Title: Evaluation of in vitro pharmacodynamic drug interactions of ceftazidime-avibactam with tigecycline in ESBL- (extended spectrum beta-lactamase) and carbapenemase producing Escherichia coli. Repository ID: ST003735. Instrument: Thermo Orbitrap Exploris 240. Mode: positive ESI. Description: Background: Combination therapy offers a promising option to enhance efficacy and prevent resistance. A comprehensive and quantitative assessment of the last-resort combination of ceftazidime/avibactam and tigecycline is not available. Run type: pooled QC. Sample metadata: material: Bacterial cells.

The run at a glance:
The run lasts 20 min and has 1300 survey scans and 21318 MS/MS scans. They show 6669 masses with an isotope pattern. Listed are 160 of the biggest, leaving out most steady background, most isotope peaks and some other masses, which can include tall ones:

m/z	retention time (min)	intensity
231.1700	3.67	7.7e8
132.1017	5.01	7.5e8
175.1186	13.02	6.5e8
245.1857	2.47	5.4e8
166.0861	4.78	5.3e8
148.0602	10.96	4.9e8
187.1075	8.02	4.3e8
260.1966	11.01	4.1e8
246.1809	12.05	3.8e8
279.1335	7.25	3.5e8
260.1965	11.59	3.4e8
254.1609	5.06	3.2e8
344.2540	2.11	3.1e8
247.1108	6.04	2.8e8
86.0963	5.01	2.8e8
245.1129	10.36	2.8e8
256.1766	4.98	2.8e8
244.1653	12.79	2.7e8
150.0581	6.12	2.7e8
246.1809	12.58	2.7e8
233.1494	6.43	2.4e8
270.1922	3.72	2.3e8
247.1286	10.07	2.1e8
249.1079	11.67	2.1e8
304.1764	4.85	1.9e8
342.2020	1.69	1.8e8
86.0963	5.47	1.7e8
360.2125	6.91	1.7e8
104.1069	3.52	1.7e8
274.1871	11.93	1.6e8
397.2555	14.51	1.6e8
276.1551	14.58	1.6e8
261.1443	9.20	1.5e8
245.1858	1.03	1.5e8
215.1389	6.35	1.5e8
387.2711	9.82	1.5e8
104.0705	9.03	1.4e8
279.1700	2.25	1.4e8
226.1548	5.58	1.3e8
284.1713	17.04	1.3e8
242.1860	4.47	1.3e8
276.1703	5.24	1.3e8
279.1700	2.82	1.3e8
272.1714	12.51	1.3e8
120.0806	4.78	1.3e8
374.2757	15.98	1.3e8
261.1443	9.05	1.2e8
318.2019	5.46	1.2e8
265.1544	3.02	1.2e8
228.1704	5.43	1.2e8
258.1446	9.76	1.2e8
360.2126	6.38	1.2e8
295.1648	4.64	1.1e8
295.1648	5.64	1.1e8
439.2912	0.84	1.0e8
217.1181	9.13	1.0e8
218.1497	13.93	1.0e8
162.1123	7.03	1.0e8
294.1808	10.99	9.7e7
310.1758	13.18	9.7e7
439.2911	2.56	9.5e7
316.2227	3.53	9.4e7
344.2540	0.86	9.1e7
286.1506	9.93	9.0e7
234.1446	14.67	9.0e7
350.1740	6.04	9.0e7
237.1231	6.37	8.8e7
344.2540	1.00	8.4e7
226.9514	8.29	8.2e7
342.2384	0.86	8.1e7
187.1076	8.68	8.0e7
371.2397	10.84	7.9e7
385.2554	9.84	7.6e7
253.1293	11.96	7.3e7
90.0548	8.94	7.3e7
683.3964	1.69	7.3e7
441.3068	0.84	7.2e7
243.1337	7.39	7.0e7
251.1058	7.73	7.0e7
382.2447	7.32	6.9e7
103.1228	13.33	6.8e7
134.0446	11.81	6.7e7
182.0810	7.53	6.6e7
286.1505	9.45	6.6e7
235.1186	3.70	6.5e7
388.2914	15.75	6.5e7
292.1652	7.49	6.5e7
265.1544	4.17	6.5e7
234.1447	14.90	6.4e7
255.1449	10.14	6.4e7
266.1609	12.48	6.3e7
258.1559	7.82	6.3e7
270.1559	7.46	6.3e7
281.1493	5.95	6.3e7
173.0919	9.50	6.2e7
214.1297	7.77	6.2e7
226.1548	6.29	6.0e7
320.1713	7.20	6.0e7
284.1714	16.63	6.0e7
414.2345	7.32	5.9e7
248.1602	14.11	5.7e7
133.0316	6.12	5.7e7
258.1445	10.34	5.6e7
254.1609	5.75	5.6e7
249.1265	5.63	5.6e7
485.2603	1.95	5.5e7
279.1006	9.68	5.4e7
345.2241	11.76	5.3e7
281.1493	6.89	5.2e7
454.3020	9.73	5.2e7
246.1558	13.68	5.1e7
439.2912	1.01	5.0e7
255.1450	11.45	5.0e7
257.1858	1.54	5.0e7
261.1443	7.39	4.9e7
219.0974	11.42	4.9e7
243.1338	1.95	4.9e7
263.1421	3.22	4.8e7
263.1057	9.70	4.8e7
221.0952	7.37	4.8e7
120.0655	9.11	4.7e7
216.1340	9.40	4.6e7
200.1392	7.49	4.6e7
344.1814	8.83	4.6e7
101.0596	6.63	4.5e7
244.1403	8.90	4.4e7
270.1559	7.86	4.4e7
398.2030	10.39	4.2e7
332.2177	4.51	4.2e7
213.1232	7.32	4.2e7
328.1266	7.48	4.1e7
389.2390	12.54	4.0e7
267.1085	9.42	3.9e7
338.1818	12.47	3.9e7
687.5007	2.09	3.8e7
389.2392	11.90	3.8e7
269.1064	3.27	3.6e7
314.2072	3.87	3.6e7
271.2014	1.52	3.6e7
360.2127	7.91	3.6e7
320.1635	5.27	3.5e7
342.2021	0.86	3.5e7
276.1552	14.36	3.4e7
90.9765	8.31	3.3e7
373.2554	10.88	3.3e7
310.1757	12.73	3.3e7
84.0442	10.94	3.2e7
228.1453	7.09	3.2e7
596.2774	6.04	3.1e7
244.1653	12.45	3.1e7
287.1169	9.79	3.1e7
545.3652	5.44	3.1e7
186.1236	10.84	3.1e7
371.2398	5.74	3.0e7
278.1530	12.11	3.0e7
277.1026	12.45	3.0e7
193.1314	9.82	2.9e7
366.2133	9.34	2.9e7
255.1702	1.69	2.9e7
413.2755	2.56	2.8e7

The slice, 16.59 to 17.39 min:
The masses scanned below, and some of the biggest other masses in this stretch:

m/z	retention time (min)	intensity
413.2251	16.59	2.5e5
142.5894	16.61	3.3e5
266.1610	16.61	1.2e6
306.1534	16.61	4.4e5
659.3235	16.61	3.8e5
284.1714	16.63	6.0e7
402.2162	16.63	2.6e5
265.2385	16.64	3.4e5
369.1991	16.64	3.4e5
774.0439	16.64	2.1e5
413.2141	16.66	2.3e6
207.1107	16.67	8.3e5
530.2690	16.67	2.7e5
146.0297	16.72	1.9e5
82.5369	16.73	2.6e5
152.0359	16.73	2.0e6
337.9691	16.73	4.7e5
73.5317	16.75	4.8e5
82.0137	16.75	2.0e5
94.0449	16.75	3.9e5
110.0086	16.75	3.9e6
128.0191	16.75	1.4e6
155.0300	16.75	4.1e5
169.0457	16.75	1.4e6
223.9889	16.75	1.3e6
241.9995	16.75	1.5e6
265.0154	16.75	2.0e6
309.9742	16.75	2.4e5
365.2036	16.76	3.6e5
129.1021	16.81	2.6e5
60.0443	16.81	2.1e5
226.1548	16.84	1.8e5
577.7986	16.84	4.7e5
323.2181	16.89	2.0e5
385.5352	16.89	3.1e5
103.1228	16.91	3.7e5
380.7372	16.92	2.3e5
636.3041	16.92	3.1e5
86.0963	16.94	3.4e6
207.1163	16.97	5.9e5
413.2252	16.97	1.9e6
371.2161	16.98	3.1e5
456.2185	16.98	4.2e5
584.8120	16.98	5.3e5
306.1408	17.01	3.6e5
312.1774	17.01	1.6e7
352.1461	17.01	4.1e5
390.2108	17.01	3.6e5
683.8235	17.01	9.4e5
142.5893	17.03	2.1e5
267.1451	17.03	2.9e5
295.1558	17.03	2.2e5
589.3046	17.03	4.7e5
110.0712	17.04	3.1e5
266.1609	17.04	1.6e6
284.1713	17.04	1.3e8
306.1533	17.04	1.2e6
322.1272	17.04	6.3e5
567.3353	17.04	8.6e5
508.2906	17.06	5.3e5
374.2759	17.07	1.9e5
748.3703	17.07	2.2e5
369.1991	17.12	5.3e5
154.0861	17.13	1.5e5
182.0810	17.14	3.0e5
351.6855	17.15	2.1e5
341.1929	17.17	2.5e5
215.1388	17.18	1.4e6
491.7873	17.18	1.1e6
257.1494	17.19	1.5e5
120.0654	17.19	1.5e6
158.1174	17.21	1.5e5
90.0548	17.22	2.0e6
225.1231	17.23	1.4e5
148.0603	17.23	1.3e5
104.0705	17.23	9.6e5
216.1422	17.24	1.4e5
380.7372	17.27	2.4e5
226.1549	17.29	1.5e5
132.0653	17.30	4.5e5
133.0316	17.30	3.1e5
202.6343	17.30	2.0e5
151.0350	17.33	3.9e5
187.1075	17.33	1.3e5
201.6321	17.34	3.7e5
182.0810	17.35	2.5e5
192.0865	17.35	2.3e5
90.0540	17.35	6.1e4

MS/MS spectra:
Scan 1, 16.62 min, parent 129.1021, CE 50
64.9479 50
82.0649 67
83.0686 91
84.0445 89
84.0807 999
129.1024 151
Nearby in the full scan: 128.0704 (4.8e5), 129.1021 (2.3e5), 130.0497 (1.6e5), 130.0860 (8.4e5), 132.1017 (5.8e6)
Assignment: The ion is C6H13N2O+. Possibly formed in the source.
Annotated peaks:
82.0649 C5H8N+ (loss of CH5NO)
84.0445 C4H6NO+ (loss of C2H7N)
84.0807 C5H10N+ (loss of CH3NO)
129.1024 C6H13N2O+ precursor

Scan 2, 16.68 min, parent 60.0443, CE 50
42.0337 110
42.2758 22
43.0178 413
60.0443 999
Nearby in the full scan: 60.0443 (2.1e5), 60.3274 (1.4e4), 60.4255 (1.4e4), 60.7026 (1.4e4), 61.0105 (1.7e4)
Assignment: [M+H]+ of C2H5NO; a weak lead is Acetamide, CC(N)=O or something close to it.
Annotated peaks:
42.0337 C2H4N+ (loss of H2O)
43.0178 C2H3O+ (loss of NH3)
60.0443 C2H6NO+ precursor
Structure candidates for C2H5NO [M+H]+, most likely first:
Acetamide, CC(N)=O, p=0.48
not listed, p=0.52

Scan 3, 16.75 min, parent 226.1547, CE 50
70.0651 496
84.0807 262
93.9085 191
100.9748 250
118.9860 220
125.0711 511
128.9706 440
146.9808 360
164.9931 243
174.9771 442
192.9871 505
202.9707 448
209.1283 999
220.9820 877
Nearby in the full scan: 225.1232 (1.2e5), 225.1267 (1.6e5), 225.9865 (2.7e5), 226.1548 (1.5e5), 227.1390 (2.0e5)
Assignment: Likely formula C11H19N3O2 ([M+H]+, ion C11H20N3O2+). Some main peaks are unassigned, so the spectrum may be mixed. The spectrum may be mixed.

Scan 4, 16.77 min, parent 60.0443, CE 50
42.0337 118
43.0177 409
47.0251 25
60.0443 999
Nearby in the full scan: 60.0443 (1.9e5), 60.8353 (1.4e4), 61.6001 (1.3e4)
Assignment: The ion is C2H6NO+.
Annotated peaks:
42.0337 C2H4N+ (loss of H2O)
43.0177 C2H3O+ (loss of NH3)
60.0443 C2H6NO+ precursor

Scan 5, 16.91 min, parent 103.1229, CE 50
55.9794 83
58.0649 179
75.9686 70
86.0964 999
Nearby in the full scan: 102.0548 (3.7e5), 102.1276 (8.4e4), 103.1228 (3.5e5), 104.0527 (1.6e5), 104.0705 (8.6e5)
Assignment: Likely formula C5H14N2 ([M+H]+, ion C5H15N2+).
Annotated peaks:
58.0649 C3H8N+ (loss of C2H7N)
86.0964 C5H12N+ (loss of NH3)
Structure candidates for C5H14N2 [M+H]+, most likely first:
Cadaverine, NCCCCCN, p=0.37
Dimethylaminopropylamine, CN(C)CCCN, p=0.07
not listed, p=0.56

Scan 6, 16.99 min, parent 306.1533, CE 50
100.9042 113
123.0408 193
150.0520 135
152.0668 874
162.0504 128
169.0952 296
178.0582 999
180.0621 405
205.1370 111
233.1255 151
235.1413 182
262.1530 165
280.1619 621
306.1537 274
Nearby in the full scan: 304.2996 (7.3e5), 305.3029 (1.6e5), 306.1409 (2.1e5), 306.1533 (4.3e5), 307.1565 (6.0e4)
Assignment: Likely formula C12H21N5O3 ([M+Na]+, ion C12H21N5NaO3+).
Annotated peaks:
123.0408 C5H8NaO2+
150.0520 C6H9NNaO2+
162.0504 C5H7N4NaO+•
169.0952 C6H14N2NaO2+
178.0582 C6H9N3NaO2+
180.0621 C7H11NNaO3+
233.1255 C11H18N2NaO2+ (loss of CH3N3O)
235.1413 C11H20N2NaO2+ (loss of CHN3O)
306.1537 C12H21N5NaO3+ precursor
Structure candidates for C12H21N5O3 [M+Na]+, most likely first:
lysylhistidine, NCCCCC(N)C(=O)NC(Cc1cnc[nH]1)C(=O)O, p=0.28
Histidinyl-Lysine, NCCCCC(NC(=O)C(N)Cc1c[nH]cn1)C(=O)O, p=0.06
not listed, p=0.66

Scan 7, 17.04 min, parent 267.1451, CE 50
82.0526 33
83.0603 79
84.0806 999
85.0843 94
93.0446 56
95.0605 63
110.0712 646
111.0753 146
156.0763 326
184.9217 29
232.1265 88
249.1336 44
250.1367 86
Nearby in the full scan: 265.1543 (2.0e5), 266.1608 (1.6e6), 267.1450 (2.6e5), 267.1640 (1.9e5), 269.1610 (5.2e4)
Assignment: Likely formula C12H18N4O3 ([M+H]+, ion C12H19N4O3+). Likely class: Carboxylic acids and derivatives.
Annotated peaks:
83.0603 C4H7N2+
84.0806 C5H10N+
93.0446 C5H5N2+
95.0605 C5H7N2+
110.0712 C5H8N3+
156.0763 C6H10N3O2+
249.1336 C12H17N4O2+ (loss of H2O)
Structure candidates for C12H18N4O3 [M+H]+, most likely first:
O=C(O)C(Cc1cnc[nH]1)NC(=O)C1CCCCN1 (in silico), p=0.19
not listed, p=0.81

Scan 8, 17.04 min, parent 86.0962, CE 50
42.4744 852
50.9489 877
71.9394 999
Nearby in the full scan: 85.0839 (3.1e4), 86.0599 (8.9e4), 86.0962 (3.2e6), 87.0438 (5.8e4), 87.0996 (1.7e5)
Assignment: The ion is C5H12N+. This scan alone may not settle the call. Some main peaks are unassigned, so the spectrum may be mixed.

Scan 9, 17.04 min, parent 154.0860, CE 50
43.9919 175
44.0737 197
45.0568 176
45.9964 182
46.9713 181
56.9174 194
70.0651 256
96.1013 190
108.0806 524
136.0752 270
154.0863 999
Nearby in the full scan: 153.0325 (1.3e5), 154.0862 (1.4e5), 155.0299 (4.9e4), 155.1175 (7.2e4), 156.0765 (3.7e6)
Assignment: The ion is C8H12NO2+.
Annotated peaks:
70.0651 C4H8N+ (loss of C4H4O2)
108.0806 C7H10N+ (loss of CH2O2)
136.0752 C8H10NO+ (loss of H2O)
154.0863 C8H12NO2+ precursor
Structure candidates for C8H11NO2 [M+H]+, most likely first:
C=C1C(=O)N2CCCC2C1O, p=0.11
2,6-dimethyl-1,2-dihydropyridine-5-carboxylic acid, CC1=C(C(=O)O)C=CC(C)N1, p=0.04
not listed, p=0.85

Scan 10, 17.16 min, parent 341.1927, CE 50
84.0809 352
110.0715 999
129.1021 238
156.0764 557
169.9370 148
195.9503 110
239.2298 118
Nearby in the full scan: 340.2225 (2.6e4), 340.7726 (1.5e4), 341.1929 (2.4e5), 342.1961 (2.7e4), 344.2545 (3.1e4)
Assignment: Likely formula C14H24N6O4 ([M+H]+, ion C14H25N6O4+).
Annotated peaks:
84.0809 C5H10N+
110.0715 C5H8N3+
129.1021 C6H13N2O+
156.0764 C6H10N3O2+

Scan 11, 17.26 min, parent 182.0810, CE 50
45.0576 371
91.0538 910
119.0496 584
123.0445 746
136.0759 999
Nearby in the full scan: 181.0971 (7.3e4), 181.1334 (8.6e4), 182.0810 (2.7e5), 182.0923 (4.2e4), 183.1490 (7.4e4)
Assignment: [M+H]+ of C9H11NO3; a weak lead is Tyrosine, NC(Cc1ccc(O)cc1)C(=O)O or something close to it.
Annotated peaks:
91.0538 C7H7+ (loss of C2H5NO3)
119.0496 C8H7O+ (loss of CH5NO2)
123.0445 C7H7O2+ (loss of C2H5NO)
136.0759 C8H10NO+ (loss of CH2O2)
Structure candidates for C9H11NO3 [M+H]+, most likely first:
Tyrosine, NC(Cc1ccc(O)cc1)C(=O)O, p=0.37
3-Hydroxyphenylalanine, NC(Cc1cccc(O)c1)C(=O)O, p=0.04
not listed, p=0.59

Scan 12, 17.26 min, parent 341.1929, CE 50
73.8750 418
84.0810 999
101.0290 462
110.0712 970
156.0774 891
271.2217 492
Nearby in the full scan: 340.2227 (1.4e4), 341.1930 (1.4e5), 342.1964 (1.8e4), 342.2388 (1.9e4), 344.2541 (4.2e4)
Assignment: Likely formula C14H24N6O4 ([M+H]+, ion C14H25N6O4+).
Annotated peaks:
84.0810 C5H10N+
110.0712 C5H8N3+
156.0774 C6H10N3O2+

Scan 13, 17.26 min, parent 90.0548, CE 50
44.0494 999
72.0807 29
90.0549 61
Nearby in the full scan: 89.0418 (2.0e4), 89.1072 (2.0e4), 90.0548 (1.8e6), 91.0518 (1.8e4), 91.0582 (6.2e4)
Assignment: Likely formula C3H7NO2 ([M+H]+, ion C3H8NO2+).
Annotated peaks:
44.0494 C2H6N+ (loss of CH2O2)
90.0549 C3H8NO2+ precursor
Structure candidates for C3H7NO2 [M+H]+, most likely first:
Alanine, CC(N)C(=O)O, p=0.34
Sarcosine, CNCC(=O)O, p=0.03
not listed, p=0.63

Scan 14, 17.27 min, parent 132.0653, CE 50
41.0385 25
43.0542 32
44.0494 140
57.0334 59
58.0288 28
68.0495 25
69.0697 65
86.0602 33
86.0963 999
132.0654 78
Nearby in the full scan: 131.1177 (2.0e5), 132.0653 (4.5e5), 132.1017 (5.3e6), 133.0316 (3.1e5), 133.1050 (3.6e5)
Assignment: The ion is C5H10NO3+. Some main peaks are unassigned, so the spectrum may be mixed. The spectrum may be mixed.

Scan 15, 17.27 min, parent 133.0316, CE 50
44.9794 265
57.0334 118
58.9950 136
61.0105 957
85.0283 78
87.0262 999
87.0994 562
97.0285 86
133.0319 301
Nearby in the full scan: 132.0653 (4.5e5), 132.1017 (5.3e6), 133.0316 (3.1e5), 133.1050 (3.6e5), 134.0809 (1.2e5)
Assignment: Likely formula C5H8O2S ([M+H]+, ion C5H9O2S+). The spectrum may be mixed.
Annotated peaks:
44.9794 CHS+ (loss of C4H8O2)
57.0334 C3H5O+ (loss of C2H4OS)
58.9950 C2H3S+ (loss of C3H6O2)
61.0105 C2H5S+ (loss of C3H4O2)
85.0283 C4H5O2+ (loss of CH4S)
87.0262 C4H7S+ (loss of CH2O2)
97.0285 C5H5O2+
133.0319 C5H9O2S+ precursor
Structure candidates for C5H8O2S [M+H]+, most likely first:
3-methylsulfanyloxolan-2-one, CSC1CCOC1=O, p=0.19
not listed, p=0.81

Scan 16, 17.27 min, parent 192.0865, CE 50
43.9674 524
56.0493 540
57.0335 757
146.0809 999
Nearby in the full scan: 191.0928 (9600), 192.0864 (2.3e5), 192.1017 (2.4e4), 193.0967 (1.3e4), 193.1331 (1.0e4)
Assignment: Likely formula C7H13NO5 ([M+H]+, ion C7H14NO5+).
Annotated peaks:
56.0493 C3H6N+
57.0335 C3H5O+
146.0809 C6H12NO3+ (loss of CH2O2)
Structure candidates for C7H13NO5 [M+H]+, most likely first:
4-amino-2-ethyl-2-hydroxypentanedioic acid, CCC(O)(CC(N)C(=O)O)C(=O)O, p=0.08
CC(O)C(=O)N(CCO)CC(=O)O (in silico), p=0.07
3,4-Dihydroxy-2-(hydroxymethyl)-1-pyrrolidineacetic acid, O=C(O)CN1CC(O)C(O)C1CO, p=0.05
not listed, p=0.80

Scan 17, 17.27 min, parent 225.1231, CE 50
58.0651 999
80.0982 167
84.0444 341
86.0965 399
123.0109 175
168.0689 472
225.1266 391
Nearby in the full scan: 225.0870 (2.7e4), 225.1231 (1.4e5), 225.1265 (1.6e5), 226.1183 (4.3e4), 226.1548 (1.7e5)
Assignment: The ion is C11H17N2O3+. This scan alone may not settle the call. The spectrum may be mixed.
Annotated peaks:
58.0651 C3H8N+
84.0444 C4H6NO+
86.0965 C5H12N+

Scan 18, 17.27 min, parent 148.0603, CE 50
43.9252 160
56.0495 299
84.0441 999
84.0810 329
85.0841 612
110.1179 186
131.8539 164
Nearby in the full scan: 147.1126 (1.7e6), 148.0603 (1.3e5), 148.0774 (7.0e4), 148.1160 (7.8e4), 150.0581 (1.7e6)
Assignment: [M+H]+ of C5H9NO4, probably glutamic acid, NC(CCC(=O)O)C(=O)O. The spectrum may be mixed.

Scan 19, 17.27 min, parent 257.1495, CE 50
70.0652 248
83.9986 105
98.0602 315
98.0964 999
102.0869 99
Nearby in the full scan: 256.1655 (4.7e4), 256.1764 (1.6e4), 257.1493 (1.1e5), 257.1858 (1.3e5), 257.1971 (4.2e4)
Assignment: Likely formula C12H20N2O4 ([M+H]+, ion C12H21N2O4+). Likely class: Carboxylic acids and derivatives. The spectrum may be mixed.
Annotated peaks:
70.0652 C4H8N+
98.0602 C5H8NO+
98.0964 C6H12N+
Structure candidates for C12H20N2O4 [M+H]+, most likely first:
CCC(C)C(NC(=O)CN1CCCC1=O)C(=O)O, p=0.10
CC(C)CC(NC(=O)C1CCCN1C=O)C(=O)O (in silico), p=0.06
CCC(C)C(NC(=O)C1CCCN1C=O)C(=O)O (in silico), p=0.05
CC(C)CC(NC(=O)CN1CCCC1=O)C(=O)O, p=0.03
not listed, p=0.76

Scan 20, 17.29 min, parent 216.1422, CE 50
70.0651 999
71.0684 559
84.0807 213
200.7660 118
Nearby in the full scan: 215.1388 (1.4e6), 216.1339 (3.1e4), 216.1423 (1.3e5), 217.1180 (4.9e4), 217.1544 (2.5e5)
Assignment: Likely H-Pro-Val-OH, CC(C)C(NC(=O)C1CCCN1)C(=O)O or a close isomer (C10H18N2O3, [M+H]+). Likely class: Carboxylic acids and derivatives. What was isolated is the M+1 isotope of that ion.

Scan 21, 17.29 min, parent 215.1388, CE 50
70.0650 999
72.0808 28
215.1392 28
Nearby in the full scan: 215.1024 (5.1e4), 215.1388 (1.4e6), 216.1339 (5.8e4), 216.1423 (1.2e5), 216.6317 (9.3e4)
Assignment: Likely H-Pro-Val-OH, CC(C)C(NC(=O)C1CCCN1)C(=O)O or a close isomer (C10H18N2O3, [M+H]+). Likely class: Carboxylic acids and derivatives.
Annotated peaks:
70.0650 C4H8N+
215.1392 C10H19N2O3+ precursor

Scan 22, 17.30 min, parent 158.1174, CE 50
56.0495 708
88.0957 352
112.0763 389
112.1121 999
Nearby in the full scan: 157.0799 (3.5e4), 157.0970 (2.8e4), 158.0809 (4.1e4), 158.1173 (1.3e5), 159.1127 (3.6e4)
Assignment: Likely formula C8H15NO2 ([M+H]+, ion C8H16NO2+). Likely class: Carboxylic acids and derivatives.
Annotated peaks:
56.0495 C3H6N+
112.0763 C6H10NO+ (loss of C2H6O)
112.1121 C7H14N+ (loss of CH2O2)

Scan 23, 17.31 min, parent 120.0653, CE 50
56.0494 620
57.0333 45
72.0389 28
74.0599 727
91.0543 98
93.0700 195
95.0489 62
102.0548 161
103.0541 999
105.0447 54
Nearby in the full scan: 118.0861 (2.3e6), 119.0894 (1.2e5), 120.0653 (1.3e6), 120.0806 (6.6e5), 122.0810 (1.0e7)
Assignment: The ion is C4H10NO3+.
Annotated peaks:
56.0494 C3H6N+ (loss of CH2O2 + H2O)
57.0333 C3H5O+ (loss of CH5NO2)
74.0599 C3H8NO+ (loss of CH2O2)
102.0548 C4H8NO2+ (loss of H2O)

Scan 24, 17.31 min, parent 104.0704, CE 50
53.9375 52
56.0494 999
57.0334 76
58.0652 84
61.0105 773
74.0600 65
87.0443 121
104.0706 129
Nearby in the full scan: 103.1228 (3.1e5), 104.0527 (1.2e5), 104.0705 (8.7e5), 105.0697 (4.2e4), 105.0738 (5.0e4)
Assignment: Likely formula C4H9NO2 ([M+H]+, ion C4H10NO2+).
Annotated peaks:
56.0494 C3H6N+ (loss of CH4O2)
57.0334 C3H5O+ (loss of CH5NO)
58.0652 C3H8N+ (loss of CH2O2)
74.0600 C3H8NO+ (loss of CH2O)
87.0443 C4H7O2+ (loss of NH3)
104.0706 C4H10NO2+ precursor
Structure candidates for C4H9NO2 [M+H]+, most likely first:
(3-aminooxetan-3-yl)methanol, NC1(CO)COC1, p=0.11
not listed, p=0.89

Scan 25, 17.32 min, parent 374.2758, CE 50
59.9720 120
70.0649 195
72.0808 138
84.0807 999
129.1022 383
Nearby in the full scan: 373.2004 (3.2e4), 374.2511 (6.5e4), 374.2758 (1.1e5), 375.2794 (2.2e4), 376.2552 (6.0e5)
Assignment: Likely formula C17H35N5O4 ([M+H]+, ion C17H36N5O4+).
Annotated peaks:
70.0649 C4H8N+
72.0808 C4H10N+
84.0807 C5H10N+
129.1022 C6H13N2O+
Structure candidates for C17H35N5O4 [M+H]+, most likely first:
Lys-Lys-Val, CC(C)C(NC(=O)C(CCCCN)NC(=O)C(N)CCCCN)C(=O)O, p=0.21
lysylvalyllysine, CC(C)C(NC(=O)C(N)CCCCN)C(=O)NC(CCCCN)C(=O)O, p=0.09
not listed, p=0.70

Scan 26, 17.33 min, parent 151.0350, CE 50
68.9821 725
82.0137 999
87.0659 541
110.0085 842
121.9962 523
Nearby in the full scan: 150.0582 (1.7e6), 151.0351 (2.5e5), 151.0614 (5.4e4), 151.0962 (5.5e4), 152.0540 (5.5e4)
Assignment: Probably not a sample metabolite as such: magnesium adduct ion, MgC5H7N2O2+. This scan alone may not settle the call.

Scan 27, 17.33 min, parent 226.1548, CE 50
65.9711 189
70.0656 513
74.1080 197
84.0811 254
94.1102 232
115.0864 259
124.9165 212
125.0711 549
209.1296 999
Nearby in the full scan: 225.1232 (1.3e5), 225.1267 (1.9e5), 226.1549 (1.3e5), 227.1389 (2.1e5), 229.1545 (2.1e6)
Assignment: The ion is C11H20N3O2+. This scan alone may not settle the call.

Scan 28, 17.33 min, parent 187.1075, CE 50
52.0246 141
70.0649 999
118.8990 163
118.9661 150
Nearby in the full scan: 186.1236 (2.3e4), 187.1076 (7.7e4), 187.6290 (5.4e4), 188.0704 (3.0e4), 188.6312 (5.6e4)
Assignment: Likely formula C8H14N2O3 ([M+H]+, ion C8H15N2O3+).
Annotated peaks:
70.0649 C4H8N+
Structure candidates for C8H14N2O3 [M+H]+, most likely first:
Alanyl-proline, CC(N)C(=O)N1CCCC1C(=O)O, p=0.35
Methyl prolylglycinate, COC(=O)CNC(=O)C1CCCN1, p=0.05
not listed, p=0.60

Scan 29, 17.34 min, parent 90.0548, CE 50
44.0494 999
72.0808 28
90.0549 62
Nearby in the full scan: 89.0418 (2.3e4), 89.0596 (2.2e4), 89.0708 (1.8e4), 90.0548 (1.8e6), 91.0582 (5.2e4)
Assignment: [M+H]+ of C3H7NO2; best candidate, uncertain: Alanine, CC(N)C(=O)O.
Annotated peaks:
44.0494 C2H6N+ (loss of CH2O2)
90.0549 C3H8NO2+ precursor
Structure candidates for C3H7NO2 [M+H]+, most likely first:
Alanine, CC(N)C(=O)O, p=0.51
Sarcosine, CNCC(=O)O, p=0.13
not listed, p=0.36

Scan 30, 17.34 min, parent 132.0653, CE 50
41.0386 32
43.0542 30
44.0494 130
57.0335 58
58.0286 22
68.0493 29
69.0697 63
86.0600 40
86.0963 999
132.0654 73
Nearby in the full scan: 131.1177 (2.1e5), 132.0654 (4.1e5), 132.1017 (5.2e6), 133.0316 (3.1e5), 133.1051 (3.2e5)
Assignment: The ion is C5H10NO3+. Some main peaks are unassigned, so the spectrum may be mixed. The spectrum may be mixed.

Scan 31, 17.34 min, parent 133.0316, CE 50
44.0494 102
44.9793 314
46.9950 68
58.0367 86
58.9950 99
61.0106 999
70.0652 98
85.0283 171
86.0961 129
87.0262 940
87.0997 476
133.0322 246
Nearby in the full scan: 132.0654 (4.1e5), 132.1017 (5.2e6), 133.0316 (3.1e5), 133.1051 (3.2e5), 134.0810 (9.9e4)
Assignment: Neutral losses: CH2O2 to 87.0262. Small ions: 85.0283 C4H5O2+. No formula scored well. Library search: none. The spectrum may be mixed.

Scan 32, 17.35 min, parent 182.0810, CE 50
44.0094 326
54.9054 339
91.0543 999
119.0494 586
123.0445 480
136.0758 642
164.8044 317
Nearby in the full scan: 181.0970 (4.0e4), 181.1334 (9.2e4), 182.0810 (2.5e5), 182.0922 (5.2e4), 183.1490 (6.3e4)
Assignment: [M+H]+ of C9H11NO3, probably Tyrosine, NC(Cc1ccc(O)cc1)C(=O)O.
Annotated peaks:
91.0543 C7H7+ benzyl/tropylium
119.0494 C8H7O+ (loss of CH5NO2)
123.0445 C7H7O2+ (loss of C2H5NO)
136.0758 C8H10NO+ tyrosine immonium
Structure candidates for C9H11NO3 [M+H]+, most likely first:
Tyrosine, NC(Cc1ccc(O)cc1)C(=O)O, p=0.88
not listed, p=0.12

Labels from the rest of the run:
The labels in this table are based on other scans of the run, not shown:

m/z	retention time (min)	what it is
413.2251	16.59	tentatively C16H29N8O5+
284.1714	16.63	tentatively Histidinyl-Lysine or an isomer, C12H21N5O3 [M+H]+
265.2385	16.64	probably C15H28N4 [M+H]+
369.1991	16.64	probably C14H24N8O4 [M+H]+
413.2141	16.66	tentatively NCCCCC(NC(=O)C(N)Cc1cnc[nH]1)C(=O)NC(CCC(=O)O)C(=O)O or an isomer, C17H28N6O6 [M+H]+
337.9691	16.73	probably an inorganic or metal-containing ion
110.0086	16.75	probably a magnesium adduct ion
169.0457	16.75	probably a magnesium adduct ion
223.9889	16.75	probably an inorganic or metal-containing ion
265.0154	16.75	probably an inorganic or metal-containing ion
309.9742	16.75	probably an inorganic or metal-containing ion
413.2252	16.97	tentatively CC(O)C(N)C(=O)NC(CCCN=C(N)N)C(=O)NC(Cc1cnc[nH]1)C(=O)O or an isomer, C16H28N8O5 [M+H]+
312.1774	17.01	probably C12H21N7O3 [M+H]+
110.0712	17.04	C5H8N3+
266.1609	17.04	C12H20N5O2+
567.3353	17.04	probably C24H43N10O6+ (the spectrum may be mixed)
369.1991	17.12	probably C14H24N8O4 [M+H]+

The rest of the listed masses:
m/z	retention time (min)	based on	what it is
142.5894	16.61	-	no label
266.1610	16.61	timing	probably [M+H-H2O]+ of the molecule that gives 284.1714 (tentatively Histidinyl-Lysine or an isomer)
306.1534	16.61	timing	probably [M+Na]+ of the molecule that gives 284.1714 (tentatively Histidinyl-Lysine or an isomer)
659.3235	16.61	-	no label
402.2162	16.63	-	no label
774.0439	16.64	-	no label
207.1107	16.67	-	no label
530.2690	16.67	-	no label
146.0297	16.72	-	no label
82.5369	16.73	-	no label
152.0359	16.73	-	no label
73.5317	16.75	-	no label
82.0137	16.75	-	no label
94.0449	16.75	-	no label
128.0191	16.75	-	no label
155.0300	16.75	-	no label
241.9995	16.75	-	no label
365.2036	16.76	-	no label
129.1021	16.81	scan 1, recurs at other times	C6H13N2O+ (perhaps background, or a peak's tail)
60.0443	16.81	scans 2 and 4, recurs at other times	tentatively Acetamide or an isomer, C2H5NO [M+H]+ (perhaps background, or a peak's tail)
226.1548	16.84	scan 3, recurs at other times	probably C11H19N3O2 [M+H]+ (the spectrum may be mixed) (perhaps background, or a peak's tail)
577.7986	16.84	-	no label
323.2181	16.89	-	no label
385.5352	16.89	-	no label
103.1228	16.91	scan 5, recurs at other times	probably C5H14N2 [M+H]+ (perhaps background, or a peak's tail)
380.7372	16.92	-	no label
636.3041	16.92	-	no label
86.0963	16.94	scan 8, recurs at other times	probably C5H12N+ (the spectrum may be mixed) (perhaps background, or a peak's tail)
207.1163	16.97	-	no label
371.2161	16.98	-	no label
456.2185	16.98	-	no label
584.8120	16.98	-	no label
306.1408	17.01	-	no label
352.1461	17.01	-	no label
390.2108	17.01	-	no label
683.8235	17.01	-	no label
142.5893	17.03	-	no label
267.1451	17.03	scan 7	probably C12H18N4O3 [M+H]+
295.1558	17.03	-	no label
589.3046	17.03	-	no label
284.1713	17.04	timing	probably [M+H]+ of the molecule that gives 306.1533 (C12H21N5O3)
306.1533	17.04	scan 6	probably C12H21N5O3 [M+Na]+
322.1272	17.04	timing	probably [M+K]+ of the molecule that gives 306.1533 (C12H21N5O3)
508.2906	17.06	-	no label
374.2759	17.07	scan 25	probably C17H35N5O4 [M+H]+
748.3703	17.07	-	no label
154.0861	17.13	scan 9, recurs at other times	C8H12NO2+ (perhaps background, or a peak's tail)
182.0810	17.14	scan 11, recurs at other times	tentatively Tyrosine or an isomer, C9H11NO3 [M+H]+ (perhaps background, or a peak's tail)
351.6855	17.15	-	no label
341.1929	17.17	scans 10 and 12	probably C14H24N6O4 [M+H]+
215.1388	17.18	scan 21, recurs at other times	likely H-Pro-Val-OH or an isomer, C10H18N2O3 [M+H]+ (perhaps background, or a peak's tail)
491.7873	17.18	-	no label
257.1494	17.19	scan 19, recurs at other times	probably C12H20N2O4 [M+H]+ (the spectrum may be mixed) (perhaps background, or a peak's tail)
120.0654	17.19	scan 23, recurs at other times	C4H10NO3+ (perhaps background, or a peak's tail)
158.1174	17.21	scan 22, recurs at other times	probably C8H15NO2 [M+H]+ (perhaps background, or a peak's tail)
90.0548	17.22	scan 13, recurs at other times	probably C3H7NO2 [M+H]+ (perhaps background, or a peak's tail)
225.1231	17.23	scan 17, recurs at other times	probably C11H17N2O3+ (the spectrum may be mixed) (perhaps background, or a peak's tail)
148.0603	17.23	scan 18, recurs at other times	likely glutamic acid, C5H9NO4 [M+H]+ (the spectrum may be mixed) (perhaps background, or a peak's tail)
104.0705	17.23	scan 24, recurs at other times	probably C4H9NO2 [M+H]+ (perhaps background, or a peak's tail)
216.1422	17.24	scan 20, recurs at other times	perhaps an isotope peak of C10H19N2O3+ (perhaps background, or a peak's tail)
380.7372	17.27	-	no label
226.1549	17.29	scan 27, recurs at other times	probably C11H20N3O2+ (perhaps background, or a peak's tail)
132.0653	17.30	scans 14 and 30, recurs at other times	probably C5H10NO3+ (the spectrum may be mixed) (perhaps background, or a peak's tail)
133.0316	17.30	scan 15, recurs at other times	probably C5H8O2S [M+H]+ (the spectrum may be mixed) (perhaps background, or a peak's tail)
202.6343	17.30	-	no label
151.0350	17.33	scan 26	probably a magnesium adduct ion
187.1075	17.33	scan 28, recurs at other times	probably C8H14N2O3 [M+H]+ (perhaps background, or a peak's tail)
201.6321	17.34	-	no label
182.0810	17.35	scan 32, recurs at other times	likely Tyrosine, C9H11NO3 [M+H]+ (perhaps background, or a peak's tail)
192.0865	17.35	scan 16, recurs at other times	probably C7H13NO5 [M+H]+ (perhaps background, or a peak's tail)
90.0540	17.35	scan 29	tentatively Alanine, C3H7NO2 [M+H]+

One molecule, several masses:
- At 16.63 min, 3 masses probably come from one molecule, tentatively Histidinyl-Lysine or an isomer (C12H21N5O3): 284.1714 [M+H]+, 306.1534 [M+Na]+ and 266.1610 [M+H-H2O]+.
- At 17.04 min, 3 masses probably come from one molecule, C12H21N5O3: 306.1533 [M+Na]+, 284.1713 [M+H]+ and 322.1272 [M+K]+.